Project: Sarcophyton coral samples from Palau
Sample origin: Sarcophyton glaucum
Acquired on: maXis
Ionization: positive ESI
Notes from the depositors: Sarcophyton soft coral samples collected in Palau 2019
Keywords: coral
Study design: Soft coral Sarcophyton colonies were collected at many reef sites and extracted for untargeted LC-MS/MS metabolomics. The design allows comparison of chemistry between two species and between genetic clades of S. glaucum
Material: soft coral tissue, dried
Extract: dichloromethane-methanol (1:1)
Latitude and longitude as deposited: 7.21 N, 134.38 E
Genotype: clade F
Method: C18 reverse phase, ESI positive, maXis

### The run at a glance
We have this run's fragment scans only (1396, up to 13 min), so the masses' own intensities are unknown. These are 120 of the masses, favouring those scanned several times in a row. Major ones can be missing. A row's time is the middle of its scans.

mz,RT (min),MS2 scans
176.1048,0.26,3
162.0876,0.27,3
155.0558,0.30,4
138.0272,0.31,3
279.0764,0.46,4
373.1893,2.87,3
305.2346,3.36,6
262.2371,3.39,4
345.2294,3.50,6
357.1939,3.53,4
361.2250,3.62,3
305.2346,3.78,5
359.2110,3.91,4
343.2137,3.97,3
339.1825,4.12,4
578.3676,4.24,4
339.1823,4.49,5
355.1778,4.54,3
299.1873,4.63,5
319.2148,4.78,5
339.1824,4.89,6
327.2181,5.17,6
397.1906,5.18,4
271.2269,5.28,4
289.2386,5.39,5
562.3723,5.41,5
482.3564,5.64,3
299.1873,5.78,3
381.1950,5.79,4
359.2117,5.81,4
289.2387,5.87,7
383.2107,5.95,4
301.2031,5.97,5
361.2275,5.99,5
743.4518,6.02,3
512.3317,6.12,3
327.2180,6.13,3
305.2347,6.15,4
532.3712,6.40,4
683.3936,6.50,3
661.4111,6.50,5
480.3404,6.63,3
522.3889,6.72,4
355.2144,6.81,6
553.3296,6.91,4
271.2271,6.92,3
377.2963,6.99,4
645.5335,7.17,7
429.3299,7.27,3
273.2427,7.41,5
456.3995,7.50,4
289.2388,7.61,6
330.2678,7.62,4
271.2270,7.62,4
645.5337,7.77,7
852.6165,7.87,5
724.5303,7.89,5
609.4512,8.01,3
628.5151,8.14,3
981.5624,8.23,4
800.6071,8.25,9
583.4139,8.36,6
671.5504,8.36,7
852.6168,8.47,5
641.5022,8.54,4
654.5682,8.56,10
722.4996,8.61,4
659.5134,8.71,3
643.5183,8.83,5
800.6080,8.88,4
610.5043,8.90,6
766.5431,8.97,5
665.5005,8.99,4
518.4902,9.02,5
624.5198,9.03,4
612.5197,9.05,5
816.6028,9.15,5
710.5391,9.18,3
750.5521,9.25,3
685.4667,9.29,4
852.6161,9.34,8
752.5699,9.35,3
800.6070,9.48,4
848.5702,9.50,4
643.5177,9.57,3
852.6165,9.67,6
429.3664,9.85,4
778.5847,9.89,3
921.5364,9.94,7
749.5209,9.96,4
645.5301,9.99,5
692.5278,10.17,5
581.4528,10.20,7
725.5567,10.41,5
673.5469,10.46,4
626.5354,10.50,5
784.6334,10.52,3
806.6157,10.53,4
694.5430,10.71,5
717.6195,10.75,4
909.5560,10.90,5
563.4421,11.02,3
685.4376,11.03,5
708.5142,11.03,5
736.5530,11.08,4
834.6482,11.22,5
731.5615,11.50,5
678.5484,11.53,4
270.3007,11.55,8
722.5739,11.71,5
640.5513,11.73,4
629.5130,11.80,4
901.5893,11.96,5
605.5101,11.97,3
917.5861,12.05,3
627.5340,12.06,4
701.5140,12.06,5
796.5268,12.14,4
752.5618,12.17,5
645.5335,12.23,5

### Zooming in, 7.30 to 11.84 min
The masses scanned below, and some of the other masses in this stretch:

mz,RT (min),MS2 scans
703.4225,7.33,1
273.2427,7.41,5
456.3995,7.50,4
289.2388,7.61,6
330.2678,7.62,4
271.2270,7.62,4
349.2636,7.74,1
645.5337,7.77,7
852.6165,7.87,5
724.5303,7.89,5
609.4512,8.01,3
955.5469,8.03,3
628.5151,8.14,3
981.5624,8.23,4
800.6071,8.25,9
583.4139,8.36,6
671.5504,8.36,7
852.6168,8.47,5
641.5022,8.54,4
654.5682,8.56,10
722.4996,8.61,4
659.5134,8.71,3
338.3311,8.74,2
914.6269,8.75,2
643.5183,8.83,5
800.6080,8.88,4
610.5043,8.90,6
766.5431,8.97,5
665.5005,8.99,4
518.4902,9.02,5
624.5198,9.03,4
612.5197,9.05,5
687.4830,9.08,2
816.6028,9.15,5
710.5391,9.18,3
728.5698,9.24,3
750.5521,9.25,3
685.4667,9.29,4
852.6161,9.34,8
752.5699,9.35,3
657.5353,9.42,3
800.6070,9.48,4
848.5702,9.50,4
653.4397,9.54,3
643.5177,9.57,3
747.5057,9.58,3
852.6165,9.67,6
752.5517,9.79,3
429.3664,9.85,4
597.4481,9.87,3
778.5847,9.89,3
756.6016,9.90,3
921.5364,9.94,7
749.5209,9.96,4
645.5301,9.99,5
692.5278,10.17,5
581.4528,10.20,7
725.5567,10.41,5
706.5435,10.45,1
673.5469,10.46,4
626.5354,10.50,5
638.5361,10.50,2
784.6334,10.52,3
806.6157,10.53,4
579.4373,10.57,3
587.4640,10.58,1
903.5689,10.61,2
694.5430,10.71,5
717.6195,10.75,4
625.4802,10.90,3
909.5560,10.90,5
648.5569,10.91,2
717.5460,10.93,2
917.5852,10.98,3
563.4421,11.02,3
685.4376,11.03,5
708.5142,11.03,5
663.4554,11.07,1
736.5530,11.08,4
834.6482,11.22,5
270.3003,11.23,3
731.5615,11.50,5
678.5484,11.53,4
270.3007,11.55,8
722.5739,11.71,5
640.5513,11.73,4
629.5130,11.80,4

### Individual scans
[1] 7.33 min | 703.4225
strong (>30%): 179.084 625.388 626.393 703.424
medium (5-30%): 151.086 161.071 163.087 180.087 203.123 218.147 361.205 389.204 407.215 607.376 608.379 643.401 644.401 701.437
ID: Losses from the precursor: C2H4O2 to 643.401. Formula: undetermined. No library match.

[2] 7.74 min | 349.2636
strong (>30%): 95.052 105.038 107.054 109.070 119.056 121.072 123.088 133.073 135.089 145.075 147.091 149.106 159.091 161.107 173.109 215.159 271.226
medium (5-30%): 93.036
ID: By mass alone: 161.107 C10H13N2+, 159.091 C10H11N2+. Often a marker: 159.091 (tryptophan immonium); isomers are possible. Formula: undetermined. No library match.

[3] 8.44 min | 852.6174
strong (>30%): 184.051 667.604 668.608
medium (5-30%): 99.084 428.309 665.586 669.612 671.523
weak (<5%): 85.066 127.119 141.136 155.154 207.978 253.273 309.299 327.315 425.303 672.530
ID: Ion formula probably C48H87NO9P+. Estimated probability 0.52.
Annotated peaks: 672.530 = C38H75NO6P+; 668.608 = C41H83NO3P+; 667.604 = C45H79O3+; 184.051 = C12H8O2+•

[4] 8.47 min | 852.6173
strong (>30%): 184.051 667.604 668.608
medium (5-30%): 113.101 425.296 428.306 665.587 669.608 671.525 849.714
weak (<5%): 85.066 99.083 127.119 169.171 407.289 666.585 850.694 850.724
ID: Ion formula probably C48H87NO9P+. Estimated probability 0.52.
Annotated peaks: 671.525 = C42H71O6+; 667.604 = C45H79O3+; 184.051 = C12H8O2+•; 85.066 = C5H9O+

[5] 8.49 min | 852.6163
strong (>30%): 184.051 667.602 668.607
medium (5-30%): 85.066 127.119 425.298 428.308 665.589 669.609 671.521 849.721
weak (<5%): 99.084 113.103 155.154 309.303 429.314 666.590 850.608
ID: Ion formula probably C48H87NO9P+. Estimated probability 0.52.
Annotated peaks: 671.521 = C35H76O9P+; 667.602 = C45H79O3+; 665.589 = C45H77O3+

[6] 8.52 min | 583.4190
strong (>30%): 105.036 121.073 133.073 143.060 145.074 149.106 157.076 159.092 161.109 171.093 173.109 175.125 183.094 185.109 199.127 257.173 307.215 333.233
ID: By mass alone: 159.092 C10H11N2+, 157.076 C10H9N2+. Often a marker: 159.092 (tryptophan immonium); isomers are possible. Formula: undetermined. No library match.

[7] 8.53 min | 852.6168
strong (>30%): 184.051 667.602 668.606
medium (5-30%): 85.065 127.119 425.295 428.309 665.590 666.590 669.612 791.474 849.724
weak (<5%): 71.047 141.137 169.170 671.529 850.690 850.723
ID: Ion formula probably C48H87NO9P+. Estimated probability 0.52.
Annotated peaks: 667.602 = C45H79O3+; 184.051 = C12H8O2+•; 85.065 = C5H9O+

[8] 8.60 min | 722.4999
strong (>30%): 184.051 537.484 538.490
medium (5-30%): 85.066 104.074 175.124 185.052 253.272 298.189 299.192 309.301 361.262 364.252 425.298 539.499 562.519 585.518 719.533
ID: Ion formula probably C37H73NO10P+. A better scan would help confirm this.

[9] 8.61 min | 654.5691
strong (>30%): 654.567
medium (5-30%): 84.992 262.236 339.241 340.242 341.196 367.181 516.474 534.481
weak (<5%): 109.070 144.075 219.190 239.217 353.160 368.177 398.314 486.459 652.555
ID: Formula: undetermined. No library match.

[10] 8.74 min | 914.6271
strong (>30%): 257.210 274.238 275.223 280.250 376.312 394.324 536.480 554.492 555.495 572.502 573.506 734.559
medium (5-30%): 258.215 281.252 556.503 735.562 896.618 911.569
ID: Formula: undetermined. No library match.

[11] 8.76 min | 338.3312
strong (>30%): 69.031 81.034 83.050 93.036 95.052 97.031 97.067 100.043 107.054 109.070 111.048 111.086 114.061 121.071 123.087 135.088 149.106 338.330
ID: By mass alone: 81.034 C5H5O+. Formula: undetermined. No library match.

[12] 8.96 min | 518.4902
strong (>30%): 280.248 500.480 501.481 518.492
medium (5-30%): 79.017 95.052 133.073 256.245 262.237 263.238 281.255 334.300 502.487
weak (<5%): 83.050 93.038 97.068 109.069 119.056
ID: Losses from the precursor: H2O to 500.480. By mass alone: 79.017 C5H3O+. Formula: undetermined. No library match.

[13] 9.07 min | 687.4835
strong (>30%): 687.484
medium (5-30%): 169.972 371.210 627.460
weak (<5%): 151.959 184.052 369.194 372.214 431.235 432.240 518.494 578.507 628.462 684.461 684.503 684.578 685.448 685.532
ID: Losses from the precursor: C2H4O2 to 627.460. Formula: undetermined. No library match.

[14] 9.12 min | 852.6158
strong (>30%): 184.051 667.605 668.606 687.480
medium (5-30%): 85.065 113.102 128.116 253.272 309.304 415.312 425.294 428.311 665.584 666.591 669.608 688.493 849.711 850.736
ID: Ion formula probably C48H87NO9P+.

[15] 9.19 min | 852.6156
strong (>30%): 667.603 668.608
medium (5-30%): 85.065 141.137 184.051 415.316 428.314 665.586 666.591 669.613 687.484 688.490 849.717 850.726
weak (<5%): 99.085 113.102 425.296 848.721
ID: Ion formula probably C48H87NO9P+. Estimated probability 0.52.
Annotated peaks: 668.608 = C45H80O3+•; 667.603 = C45H79O3+; 428.314 = C20H47NO6P+; 85.065 = C5H9O+

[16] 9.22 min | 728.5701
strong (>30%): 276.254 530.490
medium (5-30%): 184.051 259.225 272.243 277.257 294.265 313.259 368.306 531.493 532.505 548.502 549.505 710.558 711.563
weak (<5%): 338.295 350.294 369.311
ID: Likely the lipid HexCer 35:2;O3 (C41H77NO9, [M+H]+). A better scan would help confirm this. Estimated probability 0.81.
Annotated peaks: 710.558 = C41H76NO8+ (loss of H2O); 276.254 = C15H34NO3+

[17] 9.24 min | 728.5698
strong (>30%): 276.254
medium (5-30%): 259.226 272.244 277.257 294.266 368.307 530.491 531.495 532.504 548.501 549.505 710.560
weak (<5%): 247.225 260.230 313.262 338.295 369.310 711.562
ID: Likely the lipid HexCer 35:2;O3 (C41H77NO9, [M+H]+). A better scan would help confirm this. Estimated probability 0.83.
Annotated peaks: 368.307 = C26H40O+•; 276.254 = C15H34NO3+

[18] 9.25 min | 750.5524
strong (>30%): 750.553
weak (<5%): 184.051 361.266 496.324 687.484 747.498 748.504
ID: Appears at about the same time as scan 16, and together they fit one molecule, C41H77NO9, as [M+H]+ there and [M+Na]+ here. That would make the ion C41H77NNaO9+.

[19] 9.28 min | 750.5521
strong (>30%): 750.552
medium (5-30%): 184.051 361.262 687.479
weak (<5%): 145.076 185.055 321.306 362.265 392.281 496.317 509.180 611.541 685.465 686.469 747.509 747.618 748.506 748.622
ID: Appears at about the same time as scan 16, and the two masses fit one molecule, C41H77NO9, as [M+H]+ there and [M+Na]+ here. The ion is then C41H77NNaO9+.

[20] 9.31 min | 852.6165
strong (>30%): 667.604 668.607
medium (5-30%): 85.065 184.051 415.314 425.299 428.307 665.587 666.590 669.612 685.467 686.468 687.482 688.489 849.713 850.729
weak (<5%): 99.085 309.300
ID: Ion formula probably C48H87NO9P+. A better scan would help confirm this. Estimated probability 0.51.
Annotated peaks: 688.489 = C37H71NO8P+; 685.467 = C37H68NO8P+•; 667.604 = C45H79O3+; 184.051 = C12H8O2+•; 85.065 = C5H9O+

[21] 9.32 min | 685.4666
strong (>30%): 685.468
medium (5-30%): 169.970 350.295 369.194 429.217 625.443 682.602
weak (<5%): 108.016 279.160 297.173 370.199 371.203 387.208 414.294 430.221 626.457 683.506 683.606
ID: Losses from the precursor: C2H4O2 to 625.443. Formula: undetermined. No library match.

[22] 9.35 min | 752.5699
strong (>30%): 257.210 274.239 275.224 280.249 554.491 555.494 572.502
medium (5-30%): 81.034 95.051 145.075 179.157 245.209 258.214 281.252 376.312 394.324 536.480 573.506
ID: By mass alone: 81.034 C5H5O+. Formula: undetermined. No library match.

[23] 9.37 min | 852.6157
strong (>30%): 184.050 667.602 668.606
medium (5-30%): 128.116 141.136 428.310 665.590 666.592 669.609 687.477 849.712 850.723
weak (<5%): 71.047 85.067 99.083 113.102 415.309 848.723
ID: Ion formula probably C48H87NO9P+. Estimated probability 0.52.
Annotated peaks: 667.602 = C45H79O3+

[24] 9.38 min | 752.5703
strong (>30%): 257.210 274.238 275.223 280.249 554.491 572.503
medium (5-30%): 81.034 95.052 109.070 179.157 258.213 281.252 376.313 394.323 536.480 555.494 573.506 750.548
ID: By mass alone: 81.034 C5H5O+. Formula: undetermined. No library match.

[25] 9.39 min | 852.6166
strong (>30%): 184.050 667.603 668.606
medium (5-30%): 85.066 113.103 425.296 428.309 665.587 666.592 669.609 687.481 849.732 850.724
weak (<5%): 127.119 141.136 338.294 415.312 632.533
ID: Ion formula probably C48H87NO9P+. Estimated probability 0.52.
Annotated peaks: 667.603 = C45H79O3+; 85.066 = C5H9O+

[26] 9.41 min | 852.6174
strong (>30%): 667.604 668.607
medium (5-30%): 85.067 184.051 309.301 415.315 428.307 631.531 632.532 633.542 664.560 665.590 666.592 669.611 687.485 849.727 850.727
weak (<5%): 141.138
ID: Ion formula probably C48H87NO9P+. Estimated probability 0.52.
Annotated peaks: 667.604 = C45H79O3+; 666.592 = C45H78O3+•; 631.531 = C40H71O5+; 184.051 = C12H8O2+•

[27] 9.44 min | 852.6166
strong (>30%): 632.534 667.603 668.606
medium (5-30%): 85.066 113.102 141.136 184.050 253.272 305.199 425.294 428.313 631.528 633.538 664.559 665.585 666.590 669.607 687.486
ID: A weak lead: PS O-42:5, C48H86NO9P, [M+H]+. A better scan would help confirm this. Estimated probability 0.70.
Annotated peaks: 667.603 = C45H79O3+; 631.528 = C40H71O5+; 428.313 = C20H47NO6P+; 305.199 = C18H27NO3+•; 85.066 = C5H9O+

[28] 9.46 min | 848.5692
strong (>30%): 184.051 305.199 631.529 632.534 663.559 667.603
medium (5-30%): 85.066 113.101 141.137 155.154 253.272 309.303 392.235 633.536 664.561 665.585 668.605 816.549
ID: By mass alone: 155.154 C9H19N2+. Formula: undetermined. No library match.

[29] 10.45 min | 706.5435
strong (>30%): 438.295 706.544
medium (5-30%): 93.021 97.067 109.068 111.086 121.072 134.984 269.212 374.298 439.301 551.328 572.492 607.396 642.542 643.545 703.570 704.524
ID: Formula: undetermined. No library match.

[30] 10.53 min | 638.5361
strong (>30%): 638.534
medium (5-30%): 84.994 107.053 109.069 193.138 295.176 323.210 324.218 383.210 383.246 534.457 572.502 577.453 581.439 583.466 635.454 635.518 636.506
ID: Ion formula probably C38H72NO6+. This ion alone may not settle the call.

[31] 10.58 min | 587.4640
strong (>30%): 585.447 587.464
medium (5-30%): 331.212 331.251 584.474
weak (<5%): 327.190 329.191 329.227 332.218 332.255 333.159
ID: Tentative formulas, best first: C32H63N2O7+ 0.14. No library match.

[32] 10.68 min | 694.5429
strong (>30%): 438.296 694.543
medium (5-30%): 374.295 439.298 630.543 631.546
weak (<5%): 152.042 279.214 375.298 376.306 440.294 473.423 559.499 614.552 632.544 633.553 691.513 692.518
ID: Reads as inorganic or metal-containing ion. A better scan would help confirm this. Estimated probability 0.75.

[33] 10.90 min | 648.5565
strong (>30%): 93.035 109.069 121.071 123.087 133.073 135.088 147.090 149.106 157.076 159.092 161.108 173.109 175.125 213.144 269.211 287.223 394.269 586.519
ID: By mass alone: 161.108 C10H13N2+, 159.092 C10H11N2+, 157.076 C10H9N2+. Often a marker: 159.092 (tryptophan immonium); isomers are possible. Formula: undetermined. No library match.

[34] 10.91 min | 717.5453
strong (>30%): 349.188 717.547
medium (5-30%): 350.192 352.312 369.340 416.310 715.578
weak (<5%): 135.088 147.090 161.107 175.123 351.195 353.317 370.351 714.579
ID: Tentative formulas, best first: C39H77N2O7S+ 0.13. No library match.

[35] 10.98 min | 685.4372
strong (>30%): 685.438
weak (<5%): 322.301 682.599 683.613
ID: Composition C42H63NaO4P+; not identified further. This ion alone may not settle the call.

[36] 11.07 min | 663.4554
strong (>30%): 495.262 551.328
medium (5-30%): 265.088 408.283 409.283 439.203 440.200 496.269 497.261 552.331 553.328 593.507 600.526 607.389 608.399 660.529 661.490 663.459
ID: Composition C42H64O4P+; not identified further. A better scan would help confirm this.

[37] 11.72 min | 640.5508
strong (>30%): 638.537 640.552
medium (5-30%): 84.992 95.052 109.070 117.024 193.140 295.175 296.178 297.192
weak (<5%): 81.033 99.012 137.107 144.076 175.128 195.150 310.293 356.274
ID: By mass alone: 137.107 C8H13N2+, 81.033 C5H5O+. Formula: undetermined. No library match.

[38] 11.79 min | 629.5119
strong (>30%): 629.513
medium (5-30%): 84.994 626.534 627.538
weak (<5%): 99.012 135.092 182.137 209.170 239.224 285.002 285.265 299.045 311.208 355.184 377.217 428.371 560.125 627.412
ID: Reads as inorganic or metal-containing ion. Estimated probability 0.80.

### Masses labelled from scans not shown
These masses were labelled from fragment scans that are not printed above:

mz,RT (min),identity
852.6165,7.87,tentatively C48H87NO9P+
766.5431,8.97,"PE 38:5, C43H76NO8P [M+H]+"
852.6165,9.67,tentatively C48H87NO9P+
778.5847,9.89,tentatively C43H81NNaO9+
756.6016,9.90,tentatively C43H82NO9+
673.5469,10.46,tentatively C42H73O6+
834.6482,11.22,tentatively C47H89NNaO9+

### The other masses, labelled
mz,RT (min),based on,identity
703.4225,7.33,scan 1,unlabelled
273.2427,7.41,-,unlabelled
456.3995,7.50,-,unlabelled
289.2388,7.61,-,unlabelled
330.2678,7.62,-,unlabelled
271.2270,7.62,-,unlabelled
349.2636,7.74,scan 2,unlabelled
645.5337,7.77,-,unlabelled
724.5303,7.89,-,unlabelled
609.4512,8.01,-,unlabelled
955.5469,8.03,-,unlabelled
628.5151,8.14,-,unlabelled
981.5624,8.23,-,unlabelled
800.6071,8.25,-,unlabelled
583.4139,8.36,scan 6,unlabelled
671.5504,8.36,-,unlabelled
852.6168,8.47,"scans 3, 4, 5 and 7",tentatively C48H87NO9P+
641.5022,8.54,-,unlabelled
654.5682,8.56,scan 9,unlabelled
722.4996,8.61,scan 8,tentatively C37H73NO10P+
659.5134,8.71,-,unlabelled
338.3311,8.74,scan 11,unlabelled
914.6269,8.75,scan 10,unlabelled
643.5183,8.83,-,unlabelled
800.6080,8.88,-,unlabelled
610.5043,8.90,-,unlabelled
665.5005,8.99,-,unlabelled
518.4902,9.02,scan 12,unlabelled
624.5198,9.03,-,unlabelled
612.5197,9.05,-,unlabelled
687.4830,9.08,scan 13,unlabelled
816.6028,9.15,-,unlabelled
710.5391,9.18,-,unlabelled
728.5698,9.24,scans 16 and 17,"likely HexCer 35:2;O3, C41H77NO9 [M+H]+"
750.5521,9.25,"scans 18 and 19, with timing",probably [M+Na]+ of the molecule that gives 728.5698 (likely HexCer 35:2;O3)
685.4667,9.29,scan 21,unlabelled
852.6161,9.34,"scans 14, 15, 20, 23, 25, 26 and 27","tentatively PS O-42:5, C48H86NO9P [M+H]+"
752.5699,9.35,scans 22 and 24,unlabelled
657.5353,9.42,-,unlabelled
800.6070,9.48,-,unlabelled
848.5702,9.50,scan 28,unlabelled
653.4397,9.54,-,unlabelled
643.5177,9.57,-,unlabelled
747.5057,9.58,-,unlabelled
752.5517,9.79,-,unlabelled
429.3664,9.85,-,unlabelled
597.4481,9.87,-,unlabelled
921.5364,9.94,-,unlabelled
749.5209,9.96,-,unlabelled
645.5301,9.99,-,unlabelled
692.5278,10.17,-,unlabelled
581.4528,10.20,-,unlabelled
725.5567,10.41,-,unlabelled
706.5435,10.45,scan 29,unlabelled
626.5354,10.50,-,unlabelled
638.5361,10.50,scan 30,tentatively C38H72NO6+
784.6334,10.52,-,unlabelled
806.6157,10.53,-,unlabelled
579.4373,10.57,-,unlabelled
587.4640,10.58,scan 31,unlabelled
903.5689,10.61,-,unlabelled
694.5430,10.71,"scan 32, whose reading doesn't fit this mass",unlabelled
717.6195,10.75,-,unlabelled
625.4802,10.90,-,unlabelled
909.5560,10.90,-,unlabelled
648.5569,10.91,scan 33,unlabelled
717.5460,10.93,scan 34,unlabelled
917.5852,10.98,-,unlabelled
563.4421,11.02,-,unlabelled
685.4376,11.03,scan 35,probably C42H63NaO4P+
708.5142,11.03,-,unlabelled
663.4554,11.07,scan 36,probably C42H64O4P+
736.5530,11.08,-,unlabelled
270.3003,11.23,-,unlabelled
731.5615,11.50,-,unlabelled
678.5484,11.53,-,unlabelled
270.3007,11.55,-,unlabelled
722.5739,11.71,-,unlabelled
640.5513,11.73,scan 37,unlabelled
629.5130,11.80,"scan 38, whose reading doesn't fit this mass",unlabelled

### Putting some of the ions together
- At 9.24 min, 2 masses probably come from one molecule, likely HexCer 35:2;O3 (C41H77NO9): 728.5698 [M+H]+ and 750.5521 [M+Na]+.